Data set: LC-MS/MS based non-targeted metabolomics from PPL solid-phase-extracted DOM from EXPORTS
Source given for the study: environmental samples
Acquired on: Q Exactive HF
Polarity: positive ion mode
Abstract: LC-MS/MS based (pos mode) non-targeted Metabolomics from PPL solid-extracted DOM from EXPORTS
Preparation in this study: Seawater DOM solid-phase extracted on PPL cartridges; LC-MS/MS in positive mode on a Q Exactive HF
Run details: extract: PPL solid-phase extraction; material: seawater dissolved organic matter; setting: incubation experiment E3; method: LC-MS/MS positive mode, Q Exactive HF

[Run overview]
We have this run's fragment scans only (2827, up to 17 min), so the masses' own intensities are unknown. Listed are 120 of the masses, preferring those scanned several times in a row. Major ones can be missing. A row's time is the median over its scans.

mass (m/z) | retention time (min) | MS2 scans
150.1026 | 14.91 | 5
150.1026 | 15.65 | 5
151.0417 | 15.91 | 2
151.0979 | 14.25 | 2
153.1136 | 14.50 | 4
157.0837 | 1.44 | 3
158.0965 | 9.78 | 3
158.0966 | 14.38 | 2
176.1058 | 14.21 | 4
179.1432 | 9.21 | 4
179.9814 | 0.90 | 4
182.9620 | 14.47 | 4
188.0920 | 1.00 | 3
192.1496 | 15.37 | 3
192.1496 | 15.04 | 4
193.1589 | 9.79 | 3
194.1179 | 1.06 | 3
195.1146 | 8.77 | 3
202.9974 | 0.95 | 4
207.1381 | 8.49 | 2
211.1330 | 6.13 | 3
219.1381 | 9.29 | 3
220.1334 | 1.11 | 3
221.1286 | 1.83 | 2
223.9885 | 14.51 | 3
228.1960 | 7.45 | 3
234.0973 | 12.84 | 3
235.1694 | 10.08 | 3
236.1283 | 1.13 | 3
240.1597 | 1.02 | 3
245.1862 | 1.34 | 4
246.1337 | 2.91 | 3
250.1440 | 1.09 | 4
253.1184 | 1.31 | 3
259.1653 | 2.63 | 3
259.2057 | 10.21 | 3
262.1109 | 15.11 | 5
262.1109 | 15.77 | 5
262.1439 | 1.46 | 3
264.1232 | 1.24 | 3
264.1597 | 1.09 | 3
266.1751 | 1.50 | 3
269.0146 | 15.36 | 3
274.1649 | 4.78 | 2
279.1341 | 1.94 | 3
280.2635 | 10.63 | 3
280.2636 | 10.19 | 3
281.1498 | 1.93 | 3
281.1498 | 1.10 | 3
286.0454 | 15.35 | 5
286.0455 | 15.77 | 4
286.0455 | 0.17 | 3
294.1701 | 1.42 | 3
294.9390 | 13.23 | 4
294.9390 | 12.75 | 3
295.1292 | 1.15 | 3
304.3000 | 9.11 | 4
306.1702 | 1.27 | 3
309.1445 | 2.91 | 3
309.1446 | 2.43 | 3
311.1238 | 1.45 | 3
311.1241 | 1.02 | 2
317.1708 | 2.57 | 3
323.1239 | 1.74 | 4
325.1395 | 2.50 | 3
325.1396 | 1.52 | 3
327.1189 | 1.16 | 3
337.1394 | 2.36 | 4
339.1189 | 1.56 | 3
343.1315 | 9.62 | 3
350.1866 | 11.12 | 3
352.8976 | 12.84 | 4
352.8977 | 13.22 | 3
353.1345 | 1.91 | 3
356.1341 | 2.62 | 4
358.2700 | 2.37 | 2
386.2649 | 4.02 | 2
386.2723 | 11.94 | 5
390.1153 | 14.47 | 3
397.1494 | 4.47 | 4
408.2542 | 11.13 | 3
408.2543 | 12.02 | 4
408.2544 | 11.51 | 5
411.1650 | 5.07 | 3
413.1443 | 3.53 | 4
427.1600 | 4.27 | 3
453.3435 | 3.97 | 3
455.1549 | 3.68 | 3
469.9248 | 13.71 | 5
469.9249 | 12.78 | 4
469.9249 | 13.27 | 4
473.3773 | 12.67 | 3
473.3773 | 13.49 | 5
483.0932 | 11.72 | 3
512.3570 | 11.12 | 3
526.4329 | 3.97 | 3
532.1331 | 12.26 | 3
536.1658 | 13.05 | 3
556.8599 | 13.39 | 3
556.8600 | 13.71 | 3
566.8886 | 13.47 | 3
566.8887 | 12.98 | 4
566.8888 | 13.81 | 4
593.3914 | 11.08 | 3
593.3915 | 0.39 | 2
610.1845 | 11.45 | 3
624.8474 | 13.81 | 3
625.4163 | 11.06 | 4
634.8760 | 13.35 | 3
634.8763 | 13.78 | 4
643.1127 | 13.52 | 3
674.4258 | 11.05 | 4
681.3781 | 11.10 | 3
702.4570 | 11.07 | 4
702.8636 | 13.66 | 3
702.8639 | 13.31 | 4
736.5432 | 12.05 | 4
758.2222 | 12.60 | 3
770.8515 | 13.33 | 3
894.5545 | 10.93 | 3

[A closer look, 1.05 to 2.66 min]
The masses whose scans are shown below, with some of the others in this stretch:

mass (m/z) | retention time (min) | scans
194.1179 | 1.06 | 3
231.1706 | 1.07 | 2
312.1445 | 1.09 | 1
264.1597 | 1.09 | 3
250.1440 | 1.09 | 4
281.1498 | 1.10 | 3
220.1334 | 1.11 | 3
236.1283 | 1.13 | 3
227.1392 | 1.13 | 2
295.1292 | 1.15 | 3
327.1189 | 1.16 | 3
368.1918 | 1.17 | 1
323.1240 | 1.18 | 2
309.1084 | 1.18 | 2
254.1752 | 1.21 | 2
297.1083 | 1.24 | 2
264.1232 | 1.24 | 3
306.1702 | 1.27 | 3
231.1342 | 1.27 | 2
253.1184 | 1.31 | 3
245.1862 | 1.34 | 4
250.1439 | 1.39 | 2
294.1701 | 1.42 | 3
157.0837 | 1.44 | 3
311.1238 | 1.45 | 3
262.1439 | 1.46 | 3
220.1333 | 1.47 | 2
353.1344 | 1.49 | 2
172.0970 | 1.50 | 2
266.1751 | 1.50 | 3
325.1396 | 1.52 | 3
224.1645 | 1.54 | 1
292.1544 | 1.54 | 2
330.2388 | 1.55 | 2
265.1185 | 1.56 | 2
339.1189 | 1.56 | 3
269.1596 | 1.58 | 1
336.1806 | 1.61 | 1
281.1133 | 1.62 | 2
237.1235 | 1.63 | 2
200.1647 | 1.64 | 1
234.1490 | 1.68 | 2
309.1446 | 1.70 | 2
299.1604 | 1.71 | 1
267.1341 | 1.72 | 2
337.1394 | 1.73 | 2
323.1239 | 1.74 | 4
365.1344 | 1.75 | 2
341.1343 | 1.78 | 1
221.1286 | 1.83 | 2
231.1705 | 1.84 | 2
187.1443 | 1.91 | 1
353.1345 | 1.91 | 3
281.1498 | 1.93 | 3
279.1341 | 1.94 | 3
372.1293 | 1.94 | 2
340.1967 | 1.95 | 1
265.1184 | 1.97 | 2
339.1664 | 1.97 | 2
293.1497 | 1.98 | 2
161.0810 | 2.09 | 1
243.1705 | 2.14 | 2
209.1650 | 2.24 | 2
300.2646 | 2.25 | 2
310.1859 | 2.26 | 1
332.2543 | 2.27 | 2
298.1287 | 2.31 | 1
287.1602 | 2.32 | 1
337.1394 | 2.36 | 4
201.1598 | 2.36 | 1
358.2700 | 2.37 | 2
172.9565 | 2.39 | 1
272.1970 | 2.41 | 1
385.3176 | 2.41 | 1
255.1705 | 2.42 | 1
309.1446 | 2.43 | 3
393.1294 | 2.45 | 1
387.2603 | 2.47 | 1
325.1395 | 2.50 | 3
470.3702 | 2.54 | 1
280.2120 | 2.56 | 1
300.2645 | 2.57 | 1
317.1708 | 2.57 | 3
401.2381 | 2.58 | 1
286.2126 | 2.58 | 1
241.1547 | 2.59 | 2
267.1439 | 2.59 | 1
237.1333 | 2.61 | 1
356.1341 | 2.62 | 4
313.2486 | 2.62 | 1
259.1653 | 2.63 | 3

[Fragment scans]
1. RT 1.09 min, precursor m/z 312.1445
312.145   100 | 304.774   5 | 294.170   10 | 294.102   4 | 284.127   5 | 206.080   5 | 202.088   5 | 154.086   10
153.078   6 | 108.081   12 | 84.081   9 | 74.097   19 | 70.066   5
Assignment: Ranked ion formulas (unconfirmed): C15H22NO6+, score 0.62. If C15H22NO6+: fragment formulas: 202.088 C12H12NO2+, 154.086 C8H12NO2+, 108.081 C7H10N+, 84.081 C5H10N+, 74.097 C4H12N+, 70.066 C4H8N+. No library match.

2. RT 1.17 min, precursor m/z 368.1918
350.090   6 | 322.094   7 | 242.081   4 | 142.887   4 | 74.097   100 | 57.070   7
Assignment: Low-mass fragments fit 74.097 C4H12N+, 57.070 C4H9+. Ranked ion formulas (unconfirmed): C15H30NO9+, score 0.53. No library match.

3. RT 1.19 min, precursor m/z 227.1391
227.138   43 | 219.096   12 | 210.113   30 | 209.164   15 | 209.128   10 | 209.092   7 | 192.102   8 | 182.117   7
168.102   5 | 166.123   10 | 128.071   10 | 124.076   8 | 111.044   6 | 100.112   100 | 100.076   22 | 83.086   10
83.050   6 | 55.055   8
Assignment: Ion C11H19N2O3+, likely [M+H]+ of C11H18N2O3; structure open. (p = 0.74).
Peaks: m/z 55.055 C4H7+ loss of C7H12N2O3 | m/z 83.050 C5H7O+ loss of C6H12N2O2 | m/z 83.086 C6H11+ loss of C5H8N2O3 | m/z 100.076 C5H10NO+ loss of C6H9NO2 | m/z 100.112 C6H14N+ loss of C5H5NO3 | m/z 111.044 C6H7O2+ loss of C5H12N2O | m/z 124.076 C7H10NO+ loss of C4H9NO2 | m/z 128.071 C6H10NO2+ loss of C5H9NO | m/z 166.123 C10H16NO+ loss of CH3NO2 | m/z 168.102 C9H14NO2+ loss of C2H5NO | m/z 182.117 C10H16NO2+ loss of CH3NO | m/z 192.102 C11H14NO2+ loss of H2O + NH3 | m/z 209.128 C11H17N2O2+ loss of H2O | m/z 210.113 C11H16NO3+ loss of NH3 | m/z 227.138 C11H19N2O3+ (precursor)

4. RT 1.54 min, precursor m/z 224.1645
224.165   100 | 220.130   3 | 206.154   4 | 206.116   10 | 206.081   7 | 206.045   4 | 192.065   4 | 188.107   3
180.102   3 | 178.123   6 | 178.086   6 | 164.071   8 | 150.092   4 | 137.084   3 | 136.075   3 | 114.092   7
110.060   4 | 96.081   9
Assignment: Ion formula probably C13H22NO2+.

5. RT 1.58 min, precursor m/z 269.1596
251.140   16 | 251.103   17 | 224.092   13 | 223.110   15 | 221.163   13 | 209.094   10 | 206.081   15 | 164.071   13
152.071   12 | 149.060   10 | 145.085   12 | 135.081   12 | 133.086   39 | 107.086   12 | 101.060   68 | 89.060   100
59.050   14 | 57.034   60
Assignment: Low-mass fragments fit 152.071 C8H10NO2+, 133.086 C6H13O3+, 107.086 C8H11+, 89.060 C4H9O2+. Often a marker: 133.086 (polyethylene glycol unit), 89.060 (polyethylene glycol unit); isomers are possible. No confident formula. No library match.

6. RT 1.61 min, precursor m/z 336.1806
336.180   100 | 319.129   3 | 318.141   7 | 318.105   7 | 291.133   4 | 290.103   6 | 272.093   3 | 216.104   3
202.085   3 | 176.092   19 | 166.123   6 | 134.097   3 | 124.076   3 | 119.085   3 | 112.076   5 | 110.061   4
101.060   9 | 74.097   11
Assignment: Ion C18H26NO5+, likely [M+H]+ of C18H25NO5; structure open. (p = 0.78).
Peaks: m/z 74.097 C4H12N+ | m/z 101.060 C5H9O2+ | m/z 110.061 C6H8NO+ | m/z 112.076 C6H10NO+ | m/z 119.085 C9H11+ | m/z 124.076 C7H10NO+ | m/z 134.097 C9H12N+ | m/z 166.123 C10H16NO+ loss of C8H10O4 | m/z 176.092 C7H14NO4+ loss of C11H12O | m/z 336.180 C18H26NO5+ (precursor)

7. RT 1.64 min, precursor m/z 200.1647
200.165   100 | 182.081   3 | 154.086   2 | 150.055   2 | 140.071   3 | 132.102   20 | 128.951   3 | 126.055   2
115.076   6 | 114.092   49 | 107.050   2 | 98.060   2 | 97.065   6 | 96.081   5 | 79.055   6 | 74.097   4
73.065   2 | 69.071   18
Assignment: Ion C11H22NO2+, likely [M+H]+ of C11H21NO2; structure open. (p = 0.88).
Candidates for C11H21NO2 [M+H]+, with the chance of each: 0.13 6-(cyclopentylamino)hexanoic acid, O=C(O)CCCCCNC1CCCC1 | 0.03 cyclopentyl 6-aminohexanoate, NCCCCCC(=O)OC1CCCC1 | 0.84 other
Peaks: m/z 69.071 C5H9+ loss of C6H13NO2 | m/z 74.097 C4H12N+ loss of C7H10O2 | m/z 79.055 C6H7+ | m/z 96.081 C6H10N+ loss of C5H12O2 | m/z 97.065 C6H9O+ loss of C5H13NO | m/z 98.060 C5H8NO+ loss of C6H14O | m/z 107.050 C7H7O+ | m/z 114.092 C6H12NO+ loss of C5H10O | m/z 115.076 C6H11O2+ loss of C5H11N | m/z 132.102 C6H14NO2+ loss of C5H8 | m/z 200.165 C11H22NO2+ (precursor)

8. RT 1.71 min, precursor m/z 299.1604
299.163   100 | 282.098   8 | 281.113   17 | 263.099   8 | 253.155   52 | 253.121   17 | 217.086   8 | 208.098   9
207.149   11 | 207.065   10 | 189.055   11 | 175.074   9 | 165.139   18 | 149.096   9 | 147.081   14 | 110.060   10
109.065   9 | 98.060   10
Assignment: Ion C14H23N2O5+, likely [M+H]+ of C14H22N2O5; structure open. This scan alone may not settle the call. (p = 0.78).
Peaks: m/z 98.060 C5H8NO+ | m/z 109.065 C7H9O+ loss of C7H14N2O4 | m/z 110.060 C6H8NO+ loss of C8H15NO4 | m/z 147.081 C10H11O+ loss of C4H12N2O4 | m/z 149.096 C10H13O+ loss of C4H10N2O4 | m/z 165.139 C10H17N2+ loss of C4H6O5 | m/z 189.055 C11H9O3+ | m/z 207.065 C11H11O4+ | m/z 207.149 C12H19N2O+ loss of C2H4O4 | m/z 208.098 C11H14NO3+ loss of C3H9NO2 | m/z 217.086 C13H13O3+ | m/z 253.155 C13H21N2O3+ loss of CH2O2 | m/z 299.163 C14H23N2O5+ (precursor)

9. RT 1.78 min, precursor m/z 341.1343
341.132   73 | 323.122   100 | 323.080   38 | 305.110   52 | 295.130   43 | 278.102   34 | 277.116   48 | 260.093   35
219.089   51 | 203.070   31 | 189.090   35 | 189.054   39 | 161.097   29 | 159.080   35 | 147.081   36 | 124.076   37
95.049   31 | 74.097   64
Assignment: Ion formula probably C15H21N2O7+. This scan alone may not settle the call. (p = 0.82).
Peaks: m/z 74.097 C4H12N+ | m/z 95.049 C6H7O+ | m/z 124.076 C7H10NO+ | m/z 147.081 C10H11O+ loss of C5H10N2O6 | m/z 159.080 C11H11O+ loss of C4H10N2O6 | m/z 161.097 C11H13O+ loss of C4H8N2O6 | m/z 189.054 C11H9O3+ loss of C4H12N2O4 | m/z 203.070 C12H11O3+ loss of C3H10N2O4 | m/z 219.089 C12H13NO3+• | m/z 260.093 C14H14NO4+ | m/z 295.130 C14H19N2O5+ loss of CH2O2 | m/z 341.132 C15H21N2O7+ (precursor)

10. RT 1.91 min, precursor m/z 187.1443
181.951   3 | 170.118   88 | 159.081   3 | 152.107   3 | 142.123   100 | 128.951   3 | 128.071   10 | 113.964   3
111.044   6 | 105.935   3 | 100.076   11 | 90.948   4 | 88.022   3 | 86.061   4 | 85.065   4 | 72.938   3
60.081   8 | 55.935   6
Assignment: Tentatively N'-propylhexanediamide, CCCNC(=O)CCCCC(N)=O (C9H18N2O2, [M+H]+). (p = 0.57).
Candidates for C9H18N2O2 [M+H]+, with the chance of each: 0.57 N'-propylhexanediamide, CCCNC(=O)CCCCC(N)=O | 0.43 other
Peaks: m/z 60.081 C3H10N+ loss of C6H9NO2 | m/z 86.061 C4H8NO+ loss of C5H11NO | m/z 100.076 C5H10NO+ loss of C4H9NO | m/z 128.071 C6H10NO2+ loss of C3H9N | m/z 142.123 C8H16NO+ loss of CH3NO | m/z 170.118 C9H16NO2+ loss of NH3

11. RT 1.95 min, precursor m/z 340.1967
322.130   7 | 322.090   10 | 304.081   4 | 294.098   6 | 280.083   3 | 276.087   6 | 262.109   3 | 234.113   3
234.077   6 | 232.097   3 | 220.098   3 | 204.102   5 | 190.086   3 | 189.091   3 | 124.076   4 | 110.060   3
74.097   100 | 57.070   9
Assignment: Low-mass fragments fit 74.097 C4H12N+, 57.070 C4H9+. Ranked ion formulas (unconfirmed): C14H30NO8+, score 0.30. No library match.

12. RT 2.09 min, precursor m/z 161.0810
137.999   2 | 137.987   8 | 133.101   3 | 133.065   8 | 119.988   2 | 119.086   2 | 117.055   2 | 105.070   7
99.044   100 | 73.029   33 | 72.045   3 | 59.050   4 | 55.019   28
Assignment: Ion C7H13O4+, likely [M+H]+ of C7H12O4; structure open. (p = 0.82).
Peaks: m/z 55.019 C3H3O+ loss of C4H10O3 | m/z 73.029 C3H5O2+ loss of C4H8O2 | m/z 99.044 C5H7O2+ loss of C2H6O2

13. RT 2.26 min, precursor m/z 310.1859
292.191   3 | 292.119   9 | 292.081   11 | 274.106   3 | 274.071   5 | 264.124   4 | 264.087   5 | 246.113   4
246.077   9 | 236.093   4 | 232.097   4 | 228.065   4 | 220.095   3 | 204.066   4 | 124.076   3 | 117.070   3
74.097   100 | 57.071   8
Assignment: Low-mass fragments fit 74.097 C4H12N+. Ranked ion formulas (unconfirmed): C13H28NO7+, score 0.13. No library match.

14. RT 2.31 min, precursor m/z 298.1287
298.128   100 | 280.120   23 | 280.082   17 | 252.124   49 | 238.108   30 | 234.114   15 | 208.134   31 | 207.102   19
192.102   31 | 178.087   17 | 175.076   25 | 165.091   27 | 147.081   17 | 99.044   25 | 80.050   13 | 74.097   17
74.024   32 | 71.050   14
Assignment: Ion C14H20NO6+, likely [M+H]+ of C14H19NO6; structure open. (p = 0.93).
Peaks: m/z 71.050 C4H7O+ | m/z 74.024 C2H4NO2+ | m/z 74.097 C4H12N+ | m/z 80.050 C5H6N+ | m/z 99.044 C5H7O2+ loss of C9H13NO4 | m/z 147.081 C10H11O+ loss of C4H9NO5 | m/z 165.091 C10H13O2+ loss of C4H7NO4 | m/z 175.076 C11H11O2+ loss of C3H9NO4 | m/z 178.087 C10H12NO2+ loss of C4H8O4 | m/z 192.102 C11H14NO2+ loss of C3H6O4 | m/z 207.102 C12H15O3+ loss of C2H5NO3 | m/z 208.134 C12H18NO2+ loss of C2H2O4 | m/z 234.114 C13H16NO3+ loss of CH2O2 + H2O | m/z 238.108 C12H16NO4+ loss of C2H4O2 | m/z 252.124 C13H18NO4+ loss of CH2O2 | m/z 280.120 C14H18NO5+ loss of H2O | m/z 298.128 C14H20NO6+ (precursor)

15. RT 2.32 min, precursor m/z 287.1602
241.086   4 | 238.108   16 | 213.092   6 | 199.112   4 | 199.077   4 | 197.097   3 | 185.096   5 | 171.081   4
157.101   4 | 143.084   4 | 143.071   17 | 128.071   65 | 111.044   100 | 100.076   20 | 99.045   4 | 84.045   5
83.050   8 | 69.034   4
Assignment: Ion formula probably C13H23N2O5+. (p = 0.85).
Peaks: m/z 83.050 C5H7O+ | m/z 84.045 C4H6NO+ | m/z 100.076 C5H10NO+ loss of C8H13NO4 | m/z 111.044 C6H7O2+ loss of C7H16N2O3 | m/z 128.071 C6H10NO2+ loss of C7H13NO3 | m/z 143.071 C7H11O3+ loss of C6H12N2O2 | m/z 238.108 C12H16NO4+

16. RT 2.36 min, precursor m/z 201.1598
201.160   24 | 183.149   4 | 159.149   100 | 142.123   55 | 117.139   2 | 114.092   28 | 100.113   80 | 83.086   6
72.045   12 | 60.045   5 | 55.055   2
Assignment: Putatively N,n'-diacetyl-1,6-diaminohexane (C10H20N2O2, [M+H]+): CC(=O)NCCCCCCNC(C)=O.
Peaks: m/z 55.055 C4H7+ loss of C6H14N2O2 | m/z 60.045 C2H6NO+ loss of C8H15NO | m/z 72.045 C3H6NO+ loss of C7H15NO | m/z 83.086 C6H11+ loss of C4H10N2O2 | m/z 100.113 C6H14N+ loss of C4H7NO2 | m/z 117.139 C6H17N2+ loss of C4H4O2 | m/z 142.123 C8H16NO+ (piece *CCCCCCNC(C)=O) | m/z 159.149 C8H19N2O+ loss of C2H2O | m/z 183.149 C10H19N2O+ loss of H2O | m/z 201.160 C10H21N2O2+ (precursor)

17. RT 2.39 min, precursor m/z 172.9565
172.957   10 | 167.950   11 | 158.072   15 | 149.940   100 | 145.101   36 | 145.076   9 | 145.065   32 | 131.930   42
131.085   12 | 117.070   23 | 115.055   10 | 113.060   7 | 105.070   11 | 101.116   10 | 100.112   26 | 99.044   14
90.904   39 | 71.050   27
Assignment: Reads as inorganic or metal-containing ion. (p = 0.80)

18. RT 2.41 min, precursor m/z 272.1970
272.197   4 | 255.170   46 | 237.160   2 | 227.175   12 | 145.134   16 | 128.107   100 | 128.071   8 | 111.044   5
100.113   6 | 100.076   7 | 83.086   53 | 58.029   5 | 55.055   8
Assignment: Composition C13H26N3O3+; not identified further. (p = 0.96).
Peaks: m/z 55.055 C4H7+ | m/z 58.029 C2H4NO+ | m/z 83.086 C6H11+ loss of C7H15N3O3 | m/z 100.076 C5H10NO+ loss of C8H16N2O2 | m/z 100.113 C6H14N+ loss of C7H12N2O3 | m/z 111.044 C6H7O2+ loss of C7H19N3O | m/z 128.071 C6H10NO2+ loss of C7H16N2O | m/z 128.107 C7H14NO+ loss of C6H12N2O2 | m/z 145.134 C7H17N2O+ loss of C6H9NO2 | m/z 227.175 C12H23N2O2+ loss of CH3NO | m/z 255.170 C13H23N2O3+ loss of NH3 | m/z 272.197 C13H26N3O3+ (precursor)

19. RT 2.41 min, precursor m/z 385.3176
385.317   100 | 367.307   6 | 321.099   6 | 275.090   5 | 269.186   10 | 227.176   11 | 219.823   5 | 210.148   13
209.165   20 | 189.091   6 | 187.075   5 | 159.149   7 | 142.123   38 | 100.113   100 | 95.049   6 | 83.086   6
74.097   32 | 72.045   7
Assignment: Ion C20H41N4O3+, likely [M+H]+ of C20H40N4O3; structure open. (p = 0.92).
Peaks: m/z 72.045 C3H6NO+ | m/z 74.097 C4H12N+ | m/z 83.086 C6H11+ | m/z 95.049 C6H7O+ | m/z 100.113 C6H14N+ | m/z 142.123 C8H16NO+ | m/z 159.149 C8H19N2O+ | m/z 187.075 C12H11O2+ | m/z 189.091 C12H13O2+ | m/z 209.165 C12H21N2O+ loss of C8H20N2O2 | m/z 210.148 C10H18N4O+• | m/z 227.176 C12H23N2O2+ loss of C8H18N2O | m/z 269.186 C14H25N2O3+ loss of C6H16N2 | m/z 385.317 C20H41N4O3+ (precursor)

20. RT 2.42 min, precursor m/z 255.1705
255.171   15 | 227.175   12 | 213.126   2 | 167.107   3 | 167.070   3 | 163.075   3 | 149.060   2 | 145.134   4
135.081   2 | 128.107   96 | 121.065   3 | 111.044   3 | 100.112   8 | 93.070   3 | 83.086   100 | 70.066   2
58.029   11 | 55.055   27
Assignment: Composition C13H23N2O3+; not identified further. (p = 0.99).
Peaks: m/z 55.055 C4H7+ | m/z 58.029 C2H4NO+ loss of C11H19NO2 | m/z 83.086 C6H11+ loss of C7H12N2O3 | m/z 100.112 C6H14N+ loss of C7H9NO3 | m/z 128.107 C7H14NO+ loss of C6H9NO2 | m/z 145.134 C7H17N2O+ loss of C6H6O2 | m/z 227.175 C12H23N2O2+ loss of CO | m/z 255.171 C13H23N2O3+ (precursor)

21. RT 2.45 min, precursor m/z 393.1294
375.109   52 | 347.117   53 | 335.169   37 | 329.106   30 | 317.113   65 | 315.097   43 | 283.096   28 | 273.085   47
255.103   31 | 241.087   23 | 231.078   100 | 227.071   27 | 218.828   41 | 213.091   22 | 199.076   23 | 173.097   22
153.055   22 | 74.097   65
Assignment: Losses from the precursor: C6H10O5 to 231.078. Low-mass fragments fit 153.055 C8H9O3+, 74.097 C4H12N+. No confident formula. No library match.

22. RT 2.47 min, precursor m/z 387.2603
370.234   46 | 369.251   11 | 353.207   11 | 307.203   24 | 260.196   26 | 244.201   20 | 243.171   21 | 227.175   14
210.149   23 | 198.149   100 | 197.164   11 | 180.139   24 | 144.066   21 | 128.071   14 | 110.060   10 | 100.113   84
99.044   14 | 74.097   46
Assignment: Ion C18H35N4O5+, likely [M+H]+ of C18H34N4O5; structure open. (p = 0.86).
Peaks: m/z 74.097 C4H12N+ | m/z 99.044 C5H7O2+ | m/z 100.113 C6H14N+ | m/z 110.060 C6H8NO+ | m/z 128.071 C6H10NO2+ | m/z 144.066 C6H10NO3+ | m/z 180.139 C11H18NO+ | m/z 197.164 C11H21N2O+ loss of C7H14N2O4 | m/z 198.149 C11H20NO2+ loss of C7H15N3O3 | m/z 210.149 C12H20NO2+ loss of C6H15N3O3 | m/z 227.175 C12H23N2O2+ loss of C6H12N2O3 | m/z 243.171 C12H23N2O3+ loss of C6H12N2O2 | m/z 307.203 C17H27N2O3+ | m/z 369.251 C18H33N4O4+ loss of H2O

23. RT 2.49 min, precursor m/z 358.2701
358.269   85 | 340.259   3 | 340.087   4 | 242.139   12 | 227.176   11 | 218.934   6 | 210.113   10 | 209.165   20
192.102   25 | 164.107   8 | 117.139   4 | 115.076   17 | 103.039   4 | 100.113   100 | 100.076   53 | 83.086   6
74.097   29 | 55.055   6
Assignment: Ion C18H36N3O4+, likely [M+H]+ of C18H35N3O4; structure open. (p = 0.90).
Peaks: m/z 55.055 C4H7+ | m/z 74.097 C4H12N+ | m/z 83.086 C6H11+ | m/z 100.076 C5H10NO+ | m/z 100.113 C6H14N+ | m/z 115.076 C6H11O2+ | m/z 117.139 C6H17N2+ | m/z 164.107 C10H14NO+ | m/z 192.102 C11H14NO2+ | m/z 209.165 C12H21N2O+ loss of C6H15NO3 | m/z 227.176 C12H23N2O2+ loss of C6H13NO2 | m/z 242.139 C12H20NO4+ loss of C6H16N2 | m/z 358.269 C18H36N3O4+ (precursor)

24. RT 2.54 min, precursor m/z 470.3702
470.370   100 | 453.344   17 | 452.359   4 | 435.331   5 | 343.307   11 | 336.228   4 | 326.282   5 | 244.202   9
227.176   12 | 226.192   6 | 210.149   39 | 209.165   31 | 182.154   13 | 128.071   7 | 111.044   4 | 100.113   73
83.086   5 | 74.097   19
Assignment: Ion C24H48N5O4+, likely [M+H]+ of C24H47N5O4; structure open. (p = 0.98).
Peaks: m/z 74.097 C4H12N+ | m/z 83.086 C6H11+ | m/z 100.113 C6H14N+ | m/z 111.044 C6H7O2+ | m/z 128.071 C6H10NO2+ | m/z 182.154 C11H20NO+ | m/z 209.165 C12H21N2O+ | m/z 210.149 C12H20NO2+ | m/z 226.192 C12H24N3O+ | m/z 227.176 C12H23N2O2+ | m/z 244.202 C12H26N3O2+ | m/z 326.282 C18H36N3O2+ loss of C6H12N2O2 | m/z 453.344 C24H45N4O4+ loss of NH3 | m/z 470.370 C24H48N5O4+ (precursor)

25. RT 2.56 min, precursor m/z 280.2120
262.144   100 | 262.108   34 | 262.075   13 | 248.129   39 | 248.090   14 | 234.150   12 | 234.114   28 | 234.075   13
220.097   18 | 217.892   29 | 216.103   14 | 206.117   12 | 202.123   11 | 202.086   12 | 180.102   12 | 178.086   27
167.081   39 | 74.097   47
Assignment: Ion formula probably C13H30NO5+. The call may need more than this one scan.

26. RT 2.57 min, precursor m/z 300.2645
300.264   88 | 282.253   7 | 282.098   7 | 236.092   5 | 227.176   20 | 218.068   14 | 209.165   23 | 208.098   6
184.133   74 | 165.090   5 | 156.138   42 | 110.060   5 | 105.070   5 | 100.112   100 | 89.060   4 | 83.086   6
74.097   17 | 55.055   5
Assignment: Ion C16H34N3O2+, likely [M+H]+ of C16H33N3O2; structure open. (p = 0.97).
Candidates for C16H33N3O2 [M+H]+, with the chance of each: 0.17 CCCCNC(=O)CCCCC(=O)NCCCCCCN (in silico) | 0.83 other
Peaks: m/z 55.055 C4H7+ | m/z 74.097 C4H12N+ | m/z 83.086 C6H11+ | m/z 100.112 C6H14N+ | m/z 105.070 C8H9+ | m/z 110.060 C6H8NO+ | m/z 156.138 C9H18NO+ loss of C7H16N2O | m/z 184.133 C10H18NO2+ loss of C6H16N2 | m/z 227.176 C12H23N2O2+ loss of C4H11N | m/z 300.264 C16H34N3O2+ (precursor)

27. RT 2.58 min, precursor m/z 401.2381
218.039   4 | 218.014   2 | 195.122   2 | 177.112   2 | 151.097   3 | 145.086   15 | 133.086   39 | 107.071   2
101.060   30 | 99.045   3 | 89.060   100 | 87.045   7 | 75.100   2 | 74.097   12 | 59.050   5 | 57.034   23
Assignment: Ion C17H37O10+, likely [M+H]+ of C17H36O10; structure open. (p = 0.98).
Candidates for C17H36O10 [M+H]+, with the chance of each: 0.08 OCCOCCOCCOCCOCC(O)COCCOCCOCCO (in silico) | 0.03 OCCOCCOCCOCCOCC(CO)OCCOCCOCCO (in silico) | 0.89 other
Peaks: m/z 57.034 C3H5O+ | m/z 59.050 C3H7O+ | m/z 87.045 C4H7O2+ | m/z 89.060 C4H9O2+ | m/z 101.060 C5H9O2+ | m/z 133.086 C6H13O3+ | m/z 145.086 C7H13O3+

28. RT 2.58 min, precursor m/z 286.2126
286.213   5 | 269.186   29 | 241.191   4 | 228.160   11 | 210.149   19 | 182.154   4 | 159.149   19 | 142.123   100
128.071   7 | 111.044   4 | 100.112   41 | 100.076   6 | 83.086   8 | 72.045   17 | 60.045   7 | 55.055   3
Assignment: Composition C14H28N3O3+; not identified further. (p = 0.98).
Peaks: m/z 60.045 C2H6NO+ | m/z 72.045 C3H6NO+ | m/z 83.086 C6H11+ | m/z 100.076 C5H10NO+ loss of C9H18N2O2 | m/z 100.112 C6H14N+ loss of C8H14N2O3 | m/z 111.044 C6H7O2+ loss of C8H21N3O | m/z 128.071 C6H10NO2+ loss of C8H18N2O | m/z 142.123 C8H16NO+ loss of C6H12N2O2 | m/z 159.149 C8H19N2O+ loss of C6H9NO2 | m/z 182.154 C11H20NO+ loss of C3H8N2O2 | m/z 210.149 C12H20NO2+ loss of C2H8N2O | m/z 228.160 C12H22NO3+ loss of C2H6N2 | m/z 269.186 C14H25N2O3+ loss of NH3 | m/z 286.213 C14H28N3O3+ (precursor)

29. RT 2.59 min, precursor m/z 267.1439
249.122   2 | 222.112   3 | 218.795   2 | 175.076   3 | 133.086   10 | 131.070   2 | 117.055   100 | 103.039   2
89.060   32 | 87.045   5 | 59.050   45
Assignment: Ion C11H23O7+, likely [M+H]+ of C11H22O7; structure open. (p = 0.95).
Candidates for C11H22O7 [M+H]+, with the chance of each: 0.22 COC(=O)COCCOCCOCCOCCO | 0.78 other
Peaks: m/z 59.050 C3H7O+ | m/z 87.045 C4H7O2+ loss of C7H16O5 | m/z 89.060 C4H9O2+ loss of C7H14O5 | m/z 117.055 C5H9O3+ loss of C6H14O4 | m/z 133.086 C6H13O3+ loss of C5H10O4

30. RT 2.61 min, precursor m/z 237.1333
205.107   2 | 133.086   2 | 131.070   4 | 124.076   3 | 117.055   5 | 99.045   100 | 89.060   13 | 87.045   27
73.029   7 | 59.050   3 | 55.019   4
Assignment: Ion C10H21O6+, likely [M+H]+ of C10H20O6; structure open. (p = 0.98). Class: Carboxylic acids and derivatives.
Candidates for C10H20O6 [M+H]+, with the chance of each: 0.07 methyl 3-[2-[2-(2-hydroxyethoxy)ethoxy]ethoxy]propanoate, COC(=O)CCOCCOCCOCCO | 0.04 COCCOC(=O)CCOCCOCCO (in silico) | 0.89 other
Peaks: m/z 55.019 C3H3O+ | m/z 73.029 C3H5O2+ loss of C7H16O4 | m/z 87.045 C4H7O2+ loss of C6H14O4 | m/z 89.060 C4H9O2+ loss of C6H12O4 | m/z 99.045 C5H7O2+ | m/z 117.055 C5H9O3+ loss of C5H12O3 | m/z 131.070 C6H11O3+ loss of C4H10O3

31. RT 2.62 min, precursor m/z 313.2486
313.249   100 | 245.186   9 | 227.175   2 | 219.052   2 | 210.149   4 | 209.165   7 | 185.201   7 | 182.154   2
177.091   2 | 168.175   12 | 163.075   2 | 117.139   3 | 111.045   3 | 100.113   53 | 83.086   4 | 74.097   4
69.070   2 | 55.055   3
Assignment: Ion C17H33N2O3+, likely [M+H]+ of C17H32N2O3; structure open. (p = 0.86).
Candidates for C17H32N2O3 [M+H]+, with the chance of each: 0.17 O=C(O)CCCCC(=O)NCCCCCCNC1CCCC1 (in silico) | 0.83 other
Peaks: m/z 55.055 C4H7+ | m/z 74.097 C4H12N+ | m/z 83.086 C6H11+ | m/z 100.113 C6H14N+ | m/z 111.045 C6H7O2+ | m/z 117.139 C6H17N2+ loss of C11H16O3 | m/z 168.175 C11H22N+ loss of C6H11NO3 | m/z 182.154 C11H20NO+ loss of C6H13NO2 | m/z 185.201 C11H25N2+ loss of C6H8O3 | m/z 209.165 C12H21N2O+ loss of C5H12O2 | m/z 210.149 C12H20NO2+ loss of C5H13NO | m/z 245.186 C12H25N2O3+ loss of C5H8 | m/z 313.249 C17H33N2O3+ (precursor)

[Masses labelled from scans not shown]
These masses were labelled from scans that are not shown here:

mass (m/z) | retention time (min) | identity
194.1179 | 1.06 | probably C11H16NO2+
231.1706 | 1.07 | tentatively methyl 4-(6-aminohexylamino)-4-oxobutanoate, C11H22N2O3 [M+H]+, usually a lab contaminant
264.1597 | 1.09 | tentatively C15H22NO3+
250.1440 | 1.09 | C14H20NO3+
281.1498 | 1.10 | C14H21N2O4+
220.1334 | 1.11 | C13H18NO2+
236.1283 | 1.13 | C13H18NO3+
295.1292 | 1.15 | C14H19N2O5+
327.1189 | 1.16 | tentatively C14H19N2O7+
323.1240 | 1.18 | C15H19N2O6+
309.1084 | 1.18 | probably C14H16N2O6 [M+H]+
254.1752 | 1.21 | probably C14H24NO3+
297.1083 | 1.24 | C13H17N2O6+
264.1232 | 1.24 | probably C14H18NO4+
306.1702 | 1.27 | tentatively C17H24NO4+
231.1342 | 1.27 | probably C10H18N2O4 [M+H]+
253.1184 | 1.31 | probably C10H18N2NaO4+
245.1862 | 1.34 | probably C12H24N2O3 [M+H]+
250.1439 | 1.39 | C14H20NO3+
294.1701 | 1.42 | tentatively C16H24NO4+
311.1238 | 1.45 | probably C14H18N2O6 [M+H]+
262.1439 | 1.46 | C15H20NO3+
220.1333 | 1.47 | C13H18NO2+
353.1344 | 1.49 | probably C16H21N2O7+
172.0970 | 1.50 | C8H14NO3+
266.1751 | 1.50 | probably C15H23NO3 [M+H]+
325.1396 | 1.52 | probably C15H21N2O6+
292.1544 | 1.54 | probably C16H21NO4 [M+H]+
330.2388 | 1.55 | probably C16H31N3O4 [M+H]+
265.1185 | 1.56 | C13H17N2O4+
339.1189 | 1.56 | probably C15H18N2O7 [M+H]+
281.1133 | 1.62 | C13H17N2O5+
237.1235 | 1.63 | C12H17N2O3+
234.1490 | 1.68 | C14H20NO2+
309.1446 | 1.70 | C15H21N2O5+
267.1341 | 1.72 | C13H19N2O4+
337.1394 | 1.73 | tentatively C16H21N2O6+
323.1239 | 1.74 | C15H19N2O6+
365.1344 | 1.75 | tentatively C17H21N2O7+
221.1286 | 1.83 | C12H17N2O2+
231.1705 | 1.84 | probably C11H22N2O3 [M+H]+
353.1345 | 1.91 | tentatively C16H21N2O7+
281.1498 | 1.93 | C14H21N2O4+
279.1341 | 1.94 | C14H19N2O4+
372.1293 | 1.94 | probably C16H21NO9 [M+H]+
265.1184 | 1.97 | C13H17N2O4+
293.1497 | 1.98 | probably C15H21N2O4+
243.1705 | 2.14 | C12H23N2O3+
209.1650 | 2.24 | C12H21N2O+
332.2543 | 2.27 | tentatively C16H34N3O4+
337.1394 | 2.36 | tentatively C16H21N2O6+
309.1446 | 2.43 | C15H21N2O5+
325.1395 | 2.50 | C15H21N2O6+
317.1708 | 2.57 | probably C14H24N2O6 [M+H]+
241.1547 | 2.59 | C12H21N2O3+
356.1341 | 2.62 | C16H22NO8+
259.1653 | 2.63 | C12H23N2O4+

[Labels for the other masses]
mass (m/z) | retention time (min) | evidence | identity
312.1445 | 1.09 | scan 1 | unlabelled
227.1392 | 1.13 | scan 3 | probably C11H18N2O3 [M+H]+
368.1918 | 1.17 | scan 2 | unlabelled
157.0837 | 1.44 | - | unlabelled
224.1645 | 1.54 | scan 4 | tentatively C13H22NO2+
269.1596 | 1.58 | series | probably a PEG-type polymer or detergent, in a series 44.026 Da apart in neutral mass
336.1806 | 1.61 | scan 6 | probably C18H25NO5 [M+H]+
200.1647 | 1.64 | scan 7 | probably C11H21NO2 [M+H]+
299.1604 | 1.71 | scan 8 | probably C14H22N2O5 [M+H]+
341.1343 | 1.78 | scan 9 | tentatively C15H21N2O7+
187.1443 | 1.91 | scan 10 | tentatively N'-propylhexanediamide, C9H18N2O2 [M+H]+, usually a lab contaminant
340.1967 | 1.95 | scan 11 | unlabelled
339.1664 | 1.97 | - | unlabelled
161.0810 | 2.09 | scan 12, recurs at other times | probably C7H12O4 [M+H]+ (perhaps background, or a peak's tail)
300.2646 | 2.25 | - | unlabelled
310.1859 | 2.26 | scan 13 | unlabelled
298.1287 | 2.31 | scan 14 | probably C14H19NO6 [M+H]+
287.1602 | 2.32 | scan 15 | tentatively C13H23N2O5+
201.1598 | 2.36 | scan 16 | putatively N,n'-diacetyl-1,6-diaminohexane, C10H20N2O2 [M+H]+
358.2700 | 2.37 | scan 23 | probably C18H35N3O4 [M+H]+
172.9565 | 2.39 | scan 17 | probably an inorganic or metal-containing ion
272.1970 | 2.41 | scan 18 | C13H26N3O3+
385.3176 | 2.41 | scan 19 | probably C20H40N4O3 [M+H]+
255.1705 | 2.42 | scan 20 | C13H23N2O3+
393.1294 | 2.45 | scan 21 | unlabelled
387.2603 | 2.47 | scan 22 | probably C18H34N4O5 [M+H]+
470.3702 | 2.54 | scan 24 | probably C24H47N5O4 [M+H]+
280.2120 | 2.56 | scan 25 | tentatively C13H30NO5+
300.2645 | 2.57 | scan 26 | probably C16H33N3O2 [M+H]+
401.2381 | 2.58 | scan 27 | probably C17H36O10 [M+H]+, in a PEG-type series, so probably a contaminant
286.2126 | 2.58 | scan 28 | C14H28N3O3+
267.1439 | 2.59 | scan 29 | probably C11H22O7 [M+H]+, in a PEG-type series, so probably a contaminant
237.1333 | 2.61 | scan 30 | probably C10H20O6 [M+H]+
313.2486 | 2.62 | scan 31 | probably C17H32N2O3 [M+H]+